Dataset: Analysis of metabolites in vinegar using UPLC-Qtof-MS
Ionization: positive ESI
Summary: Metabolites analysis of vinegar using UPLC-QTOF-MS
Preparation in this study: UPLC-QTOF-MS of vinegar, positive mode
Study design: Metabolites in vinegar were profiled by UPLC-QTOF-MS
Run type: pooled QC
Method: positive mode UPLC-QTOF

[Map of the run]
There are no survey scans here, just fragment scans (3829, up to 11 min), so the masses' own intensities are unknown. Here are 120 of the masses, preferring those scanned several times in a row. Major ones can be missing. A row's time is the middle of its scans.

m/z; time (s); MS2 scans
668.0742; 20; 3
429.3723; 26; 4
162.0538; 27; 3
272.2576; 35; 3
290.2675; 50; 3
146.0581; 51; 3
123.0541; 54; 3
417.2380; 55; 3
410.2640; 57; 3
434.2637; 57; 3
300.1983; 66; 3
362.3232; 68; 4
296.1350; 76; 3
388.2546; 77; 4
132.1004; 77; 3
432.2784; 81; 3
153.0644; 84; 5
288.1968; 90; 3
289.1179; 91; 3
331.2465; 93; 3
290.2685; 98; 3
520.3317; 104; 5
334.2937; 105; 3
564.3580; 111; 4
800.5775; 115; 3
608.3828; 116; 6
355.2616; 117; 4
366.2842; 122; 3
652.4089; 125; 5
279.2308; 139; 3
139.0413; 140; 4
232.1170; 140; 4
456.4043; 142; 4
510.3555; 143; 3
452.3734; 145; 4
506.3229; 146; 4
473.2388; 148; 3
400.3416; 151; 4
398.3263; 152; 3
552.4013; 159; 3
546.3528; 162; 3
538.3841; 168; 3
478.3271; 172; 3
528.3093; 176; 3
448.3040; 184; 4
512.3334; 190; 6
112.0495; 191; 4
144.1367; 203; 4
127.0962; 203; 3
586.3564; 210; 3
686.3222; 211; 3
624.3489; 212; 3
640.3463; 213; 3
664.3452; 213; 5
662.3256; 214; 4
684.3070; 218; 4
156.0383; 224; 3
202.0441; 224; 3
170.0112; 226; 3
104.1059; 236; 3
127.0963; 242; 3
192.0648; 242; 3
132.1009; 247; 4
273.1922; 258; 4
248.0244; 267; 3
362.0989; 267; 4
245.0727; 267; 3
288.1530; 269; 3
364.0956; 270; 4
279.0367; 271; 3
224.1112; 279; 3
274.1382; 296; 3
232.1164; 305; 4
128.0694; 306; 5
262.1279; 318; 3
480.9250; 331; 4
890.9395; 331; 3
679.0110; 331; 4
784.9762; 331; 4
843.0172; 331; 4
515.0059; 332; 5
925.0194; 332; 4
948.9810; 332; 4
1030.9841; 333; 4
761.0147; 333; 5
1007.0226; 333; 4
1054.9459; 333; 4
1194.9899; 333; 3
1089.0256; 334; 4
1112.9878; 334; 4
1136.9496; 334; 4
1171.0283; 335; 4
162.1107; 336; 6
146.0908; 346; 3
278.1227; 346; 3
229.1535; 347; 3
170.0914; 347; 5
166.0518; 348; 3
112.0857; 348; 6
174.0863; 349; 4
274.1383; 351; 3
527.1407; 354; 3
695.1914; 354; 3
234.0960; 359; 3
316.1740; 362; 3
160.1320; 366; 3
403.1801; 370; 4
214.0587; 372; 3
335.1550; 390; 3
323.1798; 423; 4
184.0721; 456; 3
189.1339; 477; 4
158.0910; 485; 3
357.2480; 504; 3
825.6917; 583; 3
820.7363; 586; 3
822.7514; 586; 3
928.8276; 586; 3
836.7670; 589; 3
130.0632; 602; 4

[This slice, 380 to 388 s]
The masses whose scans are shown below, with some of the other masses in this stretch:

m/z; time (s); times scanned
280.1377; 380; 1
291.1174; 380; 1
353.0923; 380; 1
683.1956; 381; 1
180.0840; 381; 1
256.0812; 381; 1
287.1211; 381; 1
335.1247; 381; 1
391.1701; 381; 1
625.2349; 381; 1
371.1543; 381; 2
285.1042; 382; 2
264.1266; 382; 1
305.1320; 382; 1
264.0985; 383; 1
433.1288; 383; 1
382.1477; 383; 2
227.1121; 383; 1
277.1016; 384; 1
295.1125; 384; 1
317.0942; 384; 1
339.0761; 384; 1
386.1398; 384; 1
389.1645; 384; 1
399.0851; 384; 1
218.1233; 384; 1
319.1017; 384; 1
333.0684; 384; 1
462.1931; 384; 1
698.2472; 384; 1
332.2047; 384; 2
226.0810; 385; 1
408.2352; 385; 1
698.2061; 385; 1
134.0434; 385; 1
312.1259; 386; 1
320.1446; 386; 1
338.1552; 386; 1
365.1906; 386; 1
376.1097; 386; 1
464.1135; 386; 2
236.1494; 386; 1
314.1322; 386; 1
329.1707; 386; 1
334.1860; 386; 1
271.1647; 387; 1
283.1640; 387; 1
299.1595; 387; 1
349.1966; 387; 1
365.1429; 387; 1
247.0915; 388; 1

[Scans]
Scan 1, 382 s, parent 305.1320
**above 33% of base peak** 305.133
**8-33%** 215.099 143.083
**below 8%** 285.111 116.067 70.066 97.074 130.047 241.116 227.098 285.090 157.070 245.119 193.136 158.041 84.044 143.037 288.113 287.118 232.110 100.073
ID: Mass differences fit CH2O2 + H2O to 241.116. Low-mass fragments fit 70.066 C4H8N+. No formula scored well. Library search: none.

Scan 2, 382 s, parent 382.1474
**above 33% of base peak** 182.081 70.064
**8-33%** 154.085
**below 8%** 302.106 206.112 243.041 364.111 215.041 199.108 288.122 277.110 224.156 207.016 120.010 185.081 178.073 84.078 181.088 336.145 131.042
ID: Low-mass fragments fit 70.064 C4H8N+. No formula scored well. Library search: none.

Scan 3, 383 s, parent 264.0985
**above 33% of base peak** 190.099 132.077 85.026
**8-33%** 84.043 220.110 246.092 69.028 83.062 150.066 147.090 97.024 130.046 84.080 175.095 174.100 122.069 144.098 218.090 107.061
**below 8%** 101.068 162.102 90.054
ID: Mass differences fit CO2 to 220.110, C2H2O3 to 190.099. Low-mass fragments fit 84.080 C5H10N+, 83.062 C4H7N2+. No formula scored well. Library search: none.

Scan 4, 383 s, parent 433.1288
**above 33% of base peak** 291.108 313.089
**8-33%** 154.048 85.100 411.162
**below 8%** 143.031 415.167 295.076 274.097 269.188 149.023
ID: [M+Na]+ of C17H22N4O8; best candidate, uncertain: COc1nc2c(c(=O)n1C)N(C(C)=O)C1C(N2)OCC(OC(C)=O)C1OC(C)=O. (p = 0.54).
Assigned peaks: 85.100: C6H13+
Possible structures for C17H22N4O8 [M+Na]+ (probability): COc1nc2c(c(=O)n1C)N(C(C)=O)C1C(N2)OCC(OC(C)=O)C1OC(C)=O: 54%; not listed: 46%

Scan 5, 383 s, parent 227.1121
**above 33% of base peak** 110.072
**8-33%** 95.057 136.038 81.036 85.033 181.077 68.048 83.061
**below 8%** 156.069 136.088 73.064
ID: Ion C9H15N4O3+, likely [M+H]+ of C9H14N4O3; structure open. (p = 0.99).
Assigned peaks: 136.088: C7H10N3+ loss of C2H5NO3; 136.038: C7H6NO2+ loss of C2H9N3O; 110.072: C5H8N3+ loss of C4H7NO3; 83.061: C4H7N2+ loss of C5H8N2O3; 68.048: C4H6N+ loss of C5H9N3O3
Possible structures for C9H14N4O3 [M+H]+ (probability): Carnosine, NCCC(=O)NC(Cc1cnc[nH]1)C(=O)O: 33%; Alanylhistidine, CC(N)C(=O)NC(Cc1cnc[nH]1)C(=O)O: 11%; CC(NC(=O)C(N)Cc1cnc[nH]1)C(=O)O: 3%; 2-(ethylcarbamoylamino)-3-(1H-imidazol-5-yl)propanoic acid, CCNC(=O)NC(Cc1cnc[nH]1)C(=O)O: 3%; not listed: 50%

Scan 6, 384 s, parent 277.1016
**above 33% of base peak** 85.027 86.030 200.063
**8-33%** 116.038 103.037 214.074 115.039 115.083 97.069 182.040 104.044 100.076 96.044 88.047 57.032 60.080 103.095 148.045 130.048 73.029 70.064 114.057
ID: Ion formula C10H17N2O7+; adduct and structure open. Another ion of the same compound would help confirm this. (p = 0.98).
Assigned peaks: 130.048: C5H8NO3+ loss of C5H9NO4; 115.039: C5H7O3+ loss of C5H10N2O4; 103.037: C4H7O3+ loss of C6H10N2O4; 100.076: C5H10NO+ loss of C5H7NO6; 96.044: C5H6NO+ loss of C5H11NO6; 85.027: C4H5O2+ loss of C6H12N2O5; 73.029: C3H5O2+; 70.064: C4H8N+; 60.080: C3H10N+; 57.032: C3H5O+

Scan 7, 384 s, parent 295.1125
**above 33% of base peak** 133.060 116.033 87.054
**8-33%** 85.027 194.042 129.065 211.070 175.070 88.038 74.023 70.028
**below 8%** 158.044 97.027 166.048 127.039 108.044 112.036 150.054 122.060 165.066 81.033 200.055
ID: Ion C10H19N2O8+, likely [M+H]+ of C10H18N2O8; structure open. (p = 0.98). Likely class: Carboxylic acids and derivatives.
Assigned peaks: 211.070: C9H11N2O4+; 200.055: C8H10NO5+; 194.042: C9H8NO4+; 175.070: C6H11N2O4+ loss of C4H8O4; 166.048: C8H8NO3+; 165.066: C8H9N2O2+; 158.044: C6H8NO4+ loss of C4H11NO4; 150.054: C8H8NO2+; 133.060: C4H9N2O3+ loss of C6H10O5; 129.065: C5H9N2O2+ loss of C5H10O6; 127.039: C6H7O3+ loss of C4H12N2O5; 122.060: C7H8NO+; 116.033: C4H6NO3+ loss of C6H13NO5; 108.044: C6H6NO+; 97.027: C5H5O2+ loss of C5H14N2O6; 88.038: C3H6NO2+; 87.054: C3H7N2O+; 85.027: C4H5O2+; 81.033: C5H5O+; 74.023: C2H4NO2+; 70.028: C3H4NO+
Possible structures for C10H18N2O8 [M+H]+ (probability): NC(=O)CC(NC1OC(CO)C(O)C(O)C1O)C(=O)O: 14%; not listed: 86%

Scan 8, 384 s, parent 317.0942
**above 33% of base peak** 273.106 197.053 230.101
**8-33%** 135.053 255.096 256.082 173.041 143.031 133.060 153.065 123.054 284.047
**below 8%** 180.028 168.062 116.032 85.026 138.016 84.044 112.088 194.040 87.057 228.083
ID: Elutes with scan 7, and together they fit one molecule, C10H18N2O8, as [M+H]+ there and [M+Na]+ here. So this ion is probably C10H18N2NaO8+.
Assigned peaks: 273.106: C9H18N2NaO6+ loss of CO2; 255.096: C9H16N2NaO5+ loss of CH2O3; 228.083: C8H15NNaO5+ loss of C2H3NO3; 194.040: C7H9NNaO4+ loss of C3H9NO4; 168.062: C6H11NNaO3+ loss of C4H7NO5; 138.016: C4H5NNaO3+ loss of C6H13NO5; 85.026: C2H6NaO2+; 84.044: C4H6NO+
Possible structures for C10H18N2O8 [M+Na]+ (probability): NC(=O)CC(N=CC(O)C(O)C(O)C(O)CO)C(=O)O: 31%; NC(CC(=O)O)C(=O)C1(O)OC(CO)C(O)C(O)C1N: 5%; not listed: 64%

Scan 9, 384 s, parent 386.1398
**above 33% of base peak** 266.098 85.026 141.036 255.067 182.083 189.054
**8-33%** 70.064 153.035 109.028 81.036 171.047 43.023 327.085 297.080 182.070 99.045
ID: Low-mass fragments fit 99.045 C5H7O2+, 70.064 C4H8N+. Ranked ion formulas (unconfirmed): C21H21FNO5+ 0.15. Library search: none.

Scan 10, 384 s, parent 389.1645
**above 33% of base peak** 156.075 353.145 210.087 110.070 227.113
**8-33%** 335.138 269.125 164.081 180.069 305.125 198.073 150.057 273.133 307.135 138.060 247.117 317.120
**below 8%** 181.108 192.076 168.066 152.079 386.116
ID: Ion formula C15H25N4O8+; adduct and structure open. Another ion of the same compound would help confirm this. (p = 0.92).
Assigned peaks: 353.145: C15H21N4O6+ loss of 2 H2O; 307.135: C13H23O8+ loss of C2H2N4; 227.113: C9H15N4O3+ loss of C6H10O5; 210.087: C9H12N3O3+ loss of C6H13NO5; 192.076: C9H10N3O2+ loss of C6H15NO6; 168.066: C8H10NO3+; 164.081: C8H10N3O+; 156.075: C6H10N3O2+; 110.070: C5H8N3+

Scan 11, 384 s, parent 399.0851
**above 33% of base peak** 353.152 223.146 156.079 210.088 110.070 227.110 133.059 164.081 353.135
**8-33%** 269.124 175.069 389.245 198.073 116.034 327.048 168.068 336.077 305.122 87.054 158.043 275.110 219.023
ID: Mass differences fit C6H12O6 to 219.023. Low-mass fragments fit 87.054 C3H7N2O+. No formula scored well. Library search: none.

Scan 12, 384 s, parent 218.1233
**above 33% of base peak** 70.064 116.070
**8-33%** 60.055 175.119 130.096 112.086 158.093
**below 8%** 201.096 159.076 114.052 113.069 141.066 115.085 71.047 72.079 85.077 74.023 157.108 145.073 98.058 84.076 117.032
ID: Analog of Prolylarginine (N=C(N)NCCCC(NC(=O)C1CCCN1)C(=O)O); mass difference -54.0470, -C4H6. Formula C7H15N5O3, [M+H]+. The link is tentative.
Assigned peaks: 201.096: C7H13N4O3+ loss of NH3; 175.119: C6H15N4O2+ loss of HNCO; 159.076: C6H11N2O3+ loss of CH5N3; 158.093: C6H12N3O2+ loss of CH4N2O; 157.108: C6H13N4O+ loss of CH3NO2; 141.066: C6H9N2O2+ loss of CH7N3O; 116.070: C5H10NO2+ loss of C2H6N4O; 115.085: C5H11N2O+ loss of C2H5N3O2; 112.086: C5H10N3+ loss of C2H6N2O3; 72.079: C4H10N+ loss of C3H6N4O3; 70.064: C4H8N+ loss of C3H8N4O3

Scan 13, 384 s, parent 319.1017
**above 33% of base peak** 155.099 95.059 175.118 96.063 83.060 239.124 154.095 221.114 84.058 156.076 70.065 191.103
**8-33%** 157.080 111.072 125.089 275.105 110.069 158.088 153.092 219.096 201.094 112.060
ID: Ion C10H18N2NaO8+, likely [M+Na]+ of C10H18N2O8; structure open. What was isolated is the M+2 isotope of that ion. (p = 0.74)

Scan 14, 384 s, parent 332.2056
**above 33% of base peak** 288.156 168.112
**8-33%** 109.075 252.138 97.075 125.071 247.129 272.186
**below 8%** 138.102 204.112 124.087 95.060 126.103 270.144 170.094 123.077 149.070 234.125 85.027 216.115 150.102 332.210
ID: No formula scored well. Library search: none.

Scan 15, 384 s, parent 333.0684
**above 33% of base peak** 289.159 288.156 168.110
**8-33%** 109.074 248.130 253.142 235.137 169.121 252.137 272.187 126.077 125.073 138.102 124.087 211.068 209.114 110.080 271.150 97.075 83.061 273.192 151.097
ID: Elutes with scan 7, and together they fit one molecule, C10H18N2O8, as [M+H]+ there and [M+K]+ here. The ion is then C10H18KN2O8+.

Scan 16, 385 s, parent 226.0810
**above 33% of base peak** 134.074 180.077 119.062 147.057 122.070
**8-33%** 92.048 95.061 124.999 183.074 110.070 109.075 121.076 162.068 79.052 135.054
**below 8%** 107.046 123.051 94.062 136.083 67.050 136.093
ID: Ion C9H12N3O4+, likely [M+H]+ of C9H11N3O4; structure open. (p = 0.89).
Assigned peaks: 183.074: C8H11N2O3+ loss of HNCO; 180.077: C8H10N3O2+ loss of CH2O2; 135.054: C7H7N2O+ loss of C2H5NO3; 124.999: C4HN2O3+ loss of C5H11NO; 122.070: C6H8N3+ loss of C3H4O4; 121.076: C7H9N2+ loss of C2H3NO4; 119.062: C7H7N2+ loss of C2H5NO4; 110.070: C5H8N3+ loss of C4H4O4; 109.075: C6H9N2+ loss of C3H3NO4; 107.046: C2H7N2O3+ loss of C7H5NO; 95.061: C5H7N2+ loss of C4H5NO4; 92.048: C6H6N+ loss of C3H6N2O4; 79.052: C6H7+ loss of C3H5N3O4
Possible structures for C9H11N3O4 [M+H]+ (probability): 3-[(3S)-3-amino-3-carboxypropyl]pyrazine-2-carboxylic acid, NC(CCc1nccnc1C(=O)O)C(=O)O: 9%; 2-[5-(2-aminoethyl)-1H-imidazol-2-yl]but-2-enedioic acid, NCCc1cnc(C(=CC(=O)O)C(=O)O)[nH]1: 3%; not listed: 88%

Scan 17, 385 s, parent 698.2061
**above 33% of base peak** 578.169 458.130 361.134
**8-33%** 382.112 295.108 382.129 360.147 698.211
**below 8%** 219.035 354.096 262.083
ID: Ranked ion formulas (unconfirmed): C34H36NO15+ 0.22; C27H40NO20+ 0.18. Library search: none.

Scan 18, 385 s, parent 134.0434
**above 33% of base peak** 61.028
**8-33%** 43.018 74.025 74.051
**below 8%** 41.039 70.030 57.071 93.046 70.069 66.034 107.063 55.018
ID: Ion C4H8NO4+, likely [M+H]+ of C4H7NO4; structure open. (p = 0.88).
Assigned peaks: 74.025: C2H4NO2+ loss of C2H4O2; 61.028: C2H5O2+ loss of C2H3NO2; 43.018: C2H3O+ loss of C2H5NO3; 41.039: C3H5+ loss of CH3NO4
Possible structures for C4H7NO4 [M+H]+ (probability): Aspartic acid, NC(CC(=O)O)C(=O)O: 18%; carbamoyloxymethyl acetate, CC(=O)OCOC(N)=O: 12%; 2-acetyloxy-2-aminoacetic acid, CC(=O)OC(N)C(=O)O: 9%; 2-(acetyloxyamino)acetic acid, CC(=O)ONCC(=O)O: 4%; 5-nitroso-1,4-dioxan-2-ol, O=NC1COC(O)CO1: 4%; not listed: 53%

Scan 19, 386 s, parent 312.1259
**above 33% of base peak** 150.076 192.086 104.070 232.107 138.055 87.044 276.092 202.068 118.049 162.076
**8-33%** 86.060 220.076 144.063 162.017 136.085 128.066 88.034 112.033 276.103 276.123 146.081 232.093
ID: Mass differences fit 2 H2O to 276.103, C6H10O5 to 150.076. Low-mass fragments fit 104.070 C4H10NO2+, 87.044 C4H7O2+, 86.060 C4H8NO+. No formula scored well. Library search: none.

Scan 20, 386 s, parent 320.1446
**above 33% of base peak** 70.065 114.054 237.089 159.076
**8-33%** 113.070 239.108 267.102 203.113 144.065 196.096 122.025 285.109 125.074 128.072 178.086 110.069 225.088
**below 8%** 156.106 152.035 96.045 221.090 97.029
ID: Ion formula C12H22N3O7+; adduct and structure open. Another ion of the same compound would help confirm this. (p = 0.93).
Assigned peaks: 285.109: C12H17N2O6+ loss of H2O + NH3; 225.088: C10H13N2O4+; 221.090: C11H13N2O3+; 196.096: C10H14NO3+ loss of C2H8N2O4; 178.086: C10H12NO2+; 159.076: C6H11N2O3+ loss of C6H11NO4; 152.035: C7H6NO3+; 144.065: C6H10NO3+ loss of C6H12N2O4; 122.025: C6H4NO2+; 114.054: C5H8NO2+; 113.070: C5H9N2O+; 110.069: C5H8N3+; 97.029: C5H5O2+; 96.045: C5H6NO+; 70.065: C4H8N+

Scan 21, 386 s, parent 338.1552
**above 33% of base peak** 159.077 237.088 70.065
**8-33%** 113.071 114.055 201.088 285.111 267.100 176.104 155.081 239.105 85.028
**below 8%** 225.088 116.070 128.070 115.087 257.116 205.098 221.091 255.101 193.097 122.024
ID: Tentatively NC(=O)NCCCC(NC1OC(CO)C(O)C(O)C1O)C(=O)O or a related isomer (C12H23N3O8, [M+H]+). (p = 0.50). Likely class: Carboxylic acids and derivatives.
Assigned peaks: 237.088: C11H13N2O4+; 225.088: C10H13N2O4+; 221.091: C11H13N2O3+; 205.098: C11H13N2O2+; 193.097: C10H13N2O2+; 159.077: C6H11N2O3+ loss of C6H13NO5; 155.081: C7H11N2O2+ loss of C5H13NO6; 128.070: C6H10NO2+; 116.070: C5H10NO2+; 115.087: C5H11N2O+; 114.055: C5H8NO2+; 113.071: C5H9N2O+; 85.028: C4H5O2+; 70.065: C4H8N+
Possible structures for C12H23N3O8 [M+H]+ (probability): NC(=O)NCCCC(NC1OC(CO)C(O)C(O)C1O)C(=O)O: 41%; NC(=O)NCCCC(NC1(CO)OC(CO)C(O)C1O)C(=O)O: 5%; NC(=O)NCCCC(NCC1(O)OC(CO)C(O)C1O)C(=O)O (in silico): 3%; not listed: 51%

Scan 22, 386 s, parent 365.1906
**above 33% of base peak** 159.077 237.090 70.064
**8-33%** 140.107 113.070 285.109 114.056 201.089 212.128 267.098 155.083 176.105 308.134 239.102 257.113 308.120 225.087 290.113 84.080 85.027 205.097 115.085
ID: Low-mass fragments fit 115.085 C5H11N2O+, 114.056 C5H8NO2+, 84.080 C5H10N+, 70.064 C4H8N+. No formula scored well. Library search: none.

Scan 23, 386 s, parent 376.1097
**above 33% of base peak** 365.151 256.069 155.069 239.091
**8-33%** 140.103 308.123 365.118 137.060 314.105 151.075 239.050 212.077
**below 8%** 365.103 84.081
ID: Elutes with scan 21, and the two masses fit one molecule, C12H23N3O8, as [M+H]+ there and [M+K]+ here. That would make the ion C12H23KN3O8+.
Assigned peaks: 256.069: C8H15KN3O4+ loss of C4H8O4; 239.050: C6H11N2O8+ loss of C6H12KN; 155.069: C8H11O3+; 151.075: C9H11O2+; 137.060: C8H9O2+; 84.081: C5H10N+

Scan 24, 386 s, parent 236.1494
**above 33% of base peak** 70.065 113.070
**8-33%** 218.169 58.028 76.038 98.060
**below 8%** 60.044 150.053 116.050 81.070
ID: Low-mass fragments fit 76.038 C2H6NO2+, 70.065 C4H8N+, 60.044 C2H6NO+, 58.028 C2H4NO+. No formula scored well. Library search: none.

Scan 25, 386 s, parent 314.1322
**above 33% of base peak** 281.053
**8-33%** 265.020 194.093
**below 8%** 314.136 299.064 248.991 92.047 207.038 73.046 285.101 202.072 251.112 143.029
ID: Reads as siloxane background ion. (p = 0.95)

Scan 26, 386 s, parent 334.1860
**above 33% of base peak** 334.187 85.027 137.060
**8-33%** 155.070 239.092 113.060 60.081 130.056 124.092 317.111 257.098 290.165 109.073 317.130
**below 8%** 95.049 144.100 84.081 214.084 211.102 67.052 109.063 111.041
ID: Tentatively the lipid CAR 8:1;O3 (C15H27NO7, [M+H]+). (p = 0.62).
Assigned peaks: 334.187: C15H28NO7+ precursor; 257.098: C12H17O6+; 239.092: C12H15O5+; 155.070: C8H11O3+ loss of C7H17NO4; 144.100: C7H14NO2+ loss of C8H14O5; 137.060: C8H9O2+; 113.060: C6H9O2+; 109.063: C7H9O+; 95.049: C6H7O+; 85.027: C4H5O2+; 84.081: C5H10N+; 60.081: C3H10N+

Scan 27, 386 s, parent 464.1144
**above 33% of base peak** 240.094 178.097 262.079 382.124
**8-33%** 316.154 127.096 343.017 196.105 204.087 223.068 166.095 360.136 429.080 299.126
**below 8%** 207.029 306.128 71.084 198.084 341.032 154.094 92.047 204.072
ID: Mass differences fit H2O + NH3 to 429.080. Low-mass fragments fit 71.084 C5H11+. No formula scored well. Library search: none.

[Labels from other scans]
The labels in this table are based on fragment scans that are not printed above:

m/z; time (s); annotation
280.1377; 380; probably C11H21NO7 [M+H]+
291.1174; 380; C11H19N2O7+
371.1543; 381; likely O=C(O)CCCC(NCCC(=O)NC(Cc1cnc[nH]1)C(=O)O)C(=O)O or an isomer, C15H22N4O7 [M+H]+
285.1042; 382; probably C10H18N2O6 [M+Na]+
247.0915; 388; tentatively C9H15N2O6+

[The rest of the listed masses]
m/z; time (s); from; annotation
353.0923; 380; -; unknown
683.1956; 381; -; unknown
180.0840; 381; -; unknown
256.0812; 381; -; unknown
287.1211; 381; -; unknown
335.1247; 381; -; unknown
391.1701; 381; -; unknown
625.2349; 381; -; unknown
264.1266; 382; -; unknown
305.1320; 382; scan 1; unknown
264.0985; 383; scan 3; unknown
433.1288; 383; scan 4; tentatively COc1nc2c(c(=O)n1C)N(C(C)=O)C1C(N2)OCC(OC(C)=O)C1OC(C)=O, C17H22N4O8 [M+Na]+
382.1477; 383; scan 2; unknown
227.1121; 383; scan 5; probably C9H14N4O3 [M+H]+
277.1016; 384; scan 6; probably C10H17N2O7+
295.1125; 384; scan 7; probably C10H18N2O8 [M+H]+
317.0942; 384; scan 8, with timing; probably [M+Na]+ of the molecule that gives 295.1125 (C10H18N2O8)
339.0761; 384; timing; probably [M+2Na-H]+ of the molecule that gives 295.1125 (C10H18N2O8)
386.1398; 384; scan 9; unknown
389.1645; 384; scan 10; probably C15H25N4O8+
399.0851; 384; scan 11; unknown
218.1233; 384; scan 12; probably C7H15N5O3 [M+H]+
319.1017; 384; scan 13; perhaps an isotope peak of C10H18N2NaO8+
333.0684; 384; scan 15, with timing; probably [M+K]+ of the molecule that gives 295.1125 (C10H18N2O8)
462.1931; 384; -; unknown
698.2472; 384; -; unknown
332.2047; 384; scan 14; unknown
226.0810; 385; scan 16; probably C9H11N3O4 [M+H]+
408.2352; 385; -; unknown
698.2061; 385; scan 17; unknown
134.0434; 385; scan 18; probably C4H7NO4 [M+H]+
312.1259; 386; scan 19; unknown
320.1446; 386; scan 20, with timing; probably [M+H-H2O]+ of the molecule that gives 338.1552 (tentatively NC(=O)NCCCC(NC1OC(CO)C(O)C(O)C1O)C(=O)O or an isomer)
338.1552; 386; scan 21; tentatively NC(=O)NCCCC(NC1OC(CO)C(O)C(O)C1O)C(=O)O or an isomer, C12H23N3O8 [M+H]+
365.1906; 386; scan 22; unknown
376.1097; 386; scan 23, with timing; probably [M+K]+ of the molecule that gives 338.1552 (tentatively NC(=O)NCCCC(NC1OC(CO)C(O)C(O)C1O)C(=O)O or an isomer)
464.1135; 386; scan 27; unknown
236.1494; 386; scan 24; unknown
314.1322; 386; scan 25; probably a siloxane background ion
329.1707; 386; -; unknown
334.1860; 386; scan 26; tentatively CAR 8:1;O3, C15H27NO7 [M+H]+
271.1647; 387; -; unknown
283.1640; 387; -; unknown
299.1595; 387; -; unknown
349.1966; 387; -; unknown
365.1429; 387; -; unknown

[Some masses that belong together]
- At 384 s, 4 masses probably come from one molecule, C10H18N2O8: 295.1125 [M+H]+, 317.0942 [M+Na]+, 333.0684 [M+K]+ and 339.0761 [M+2Na-H]+.
- At 386 s, 3 masses probably come from one molecule, tentatively NC(=O)NCCCC(NC1OC(CO)C(O)C(O)C1O)C(=O)O or an isomer (C12H23N3O8): 338.1552 [M+H]+, 376.1097 [M+K]+ and 320.1446 [M+H-H2O]+.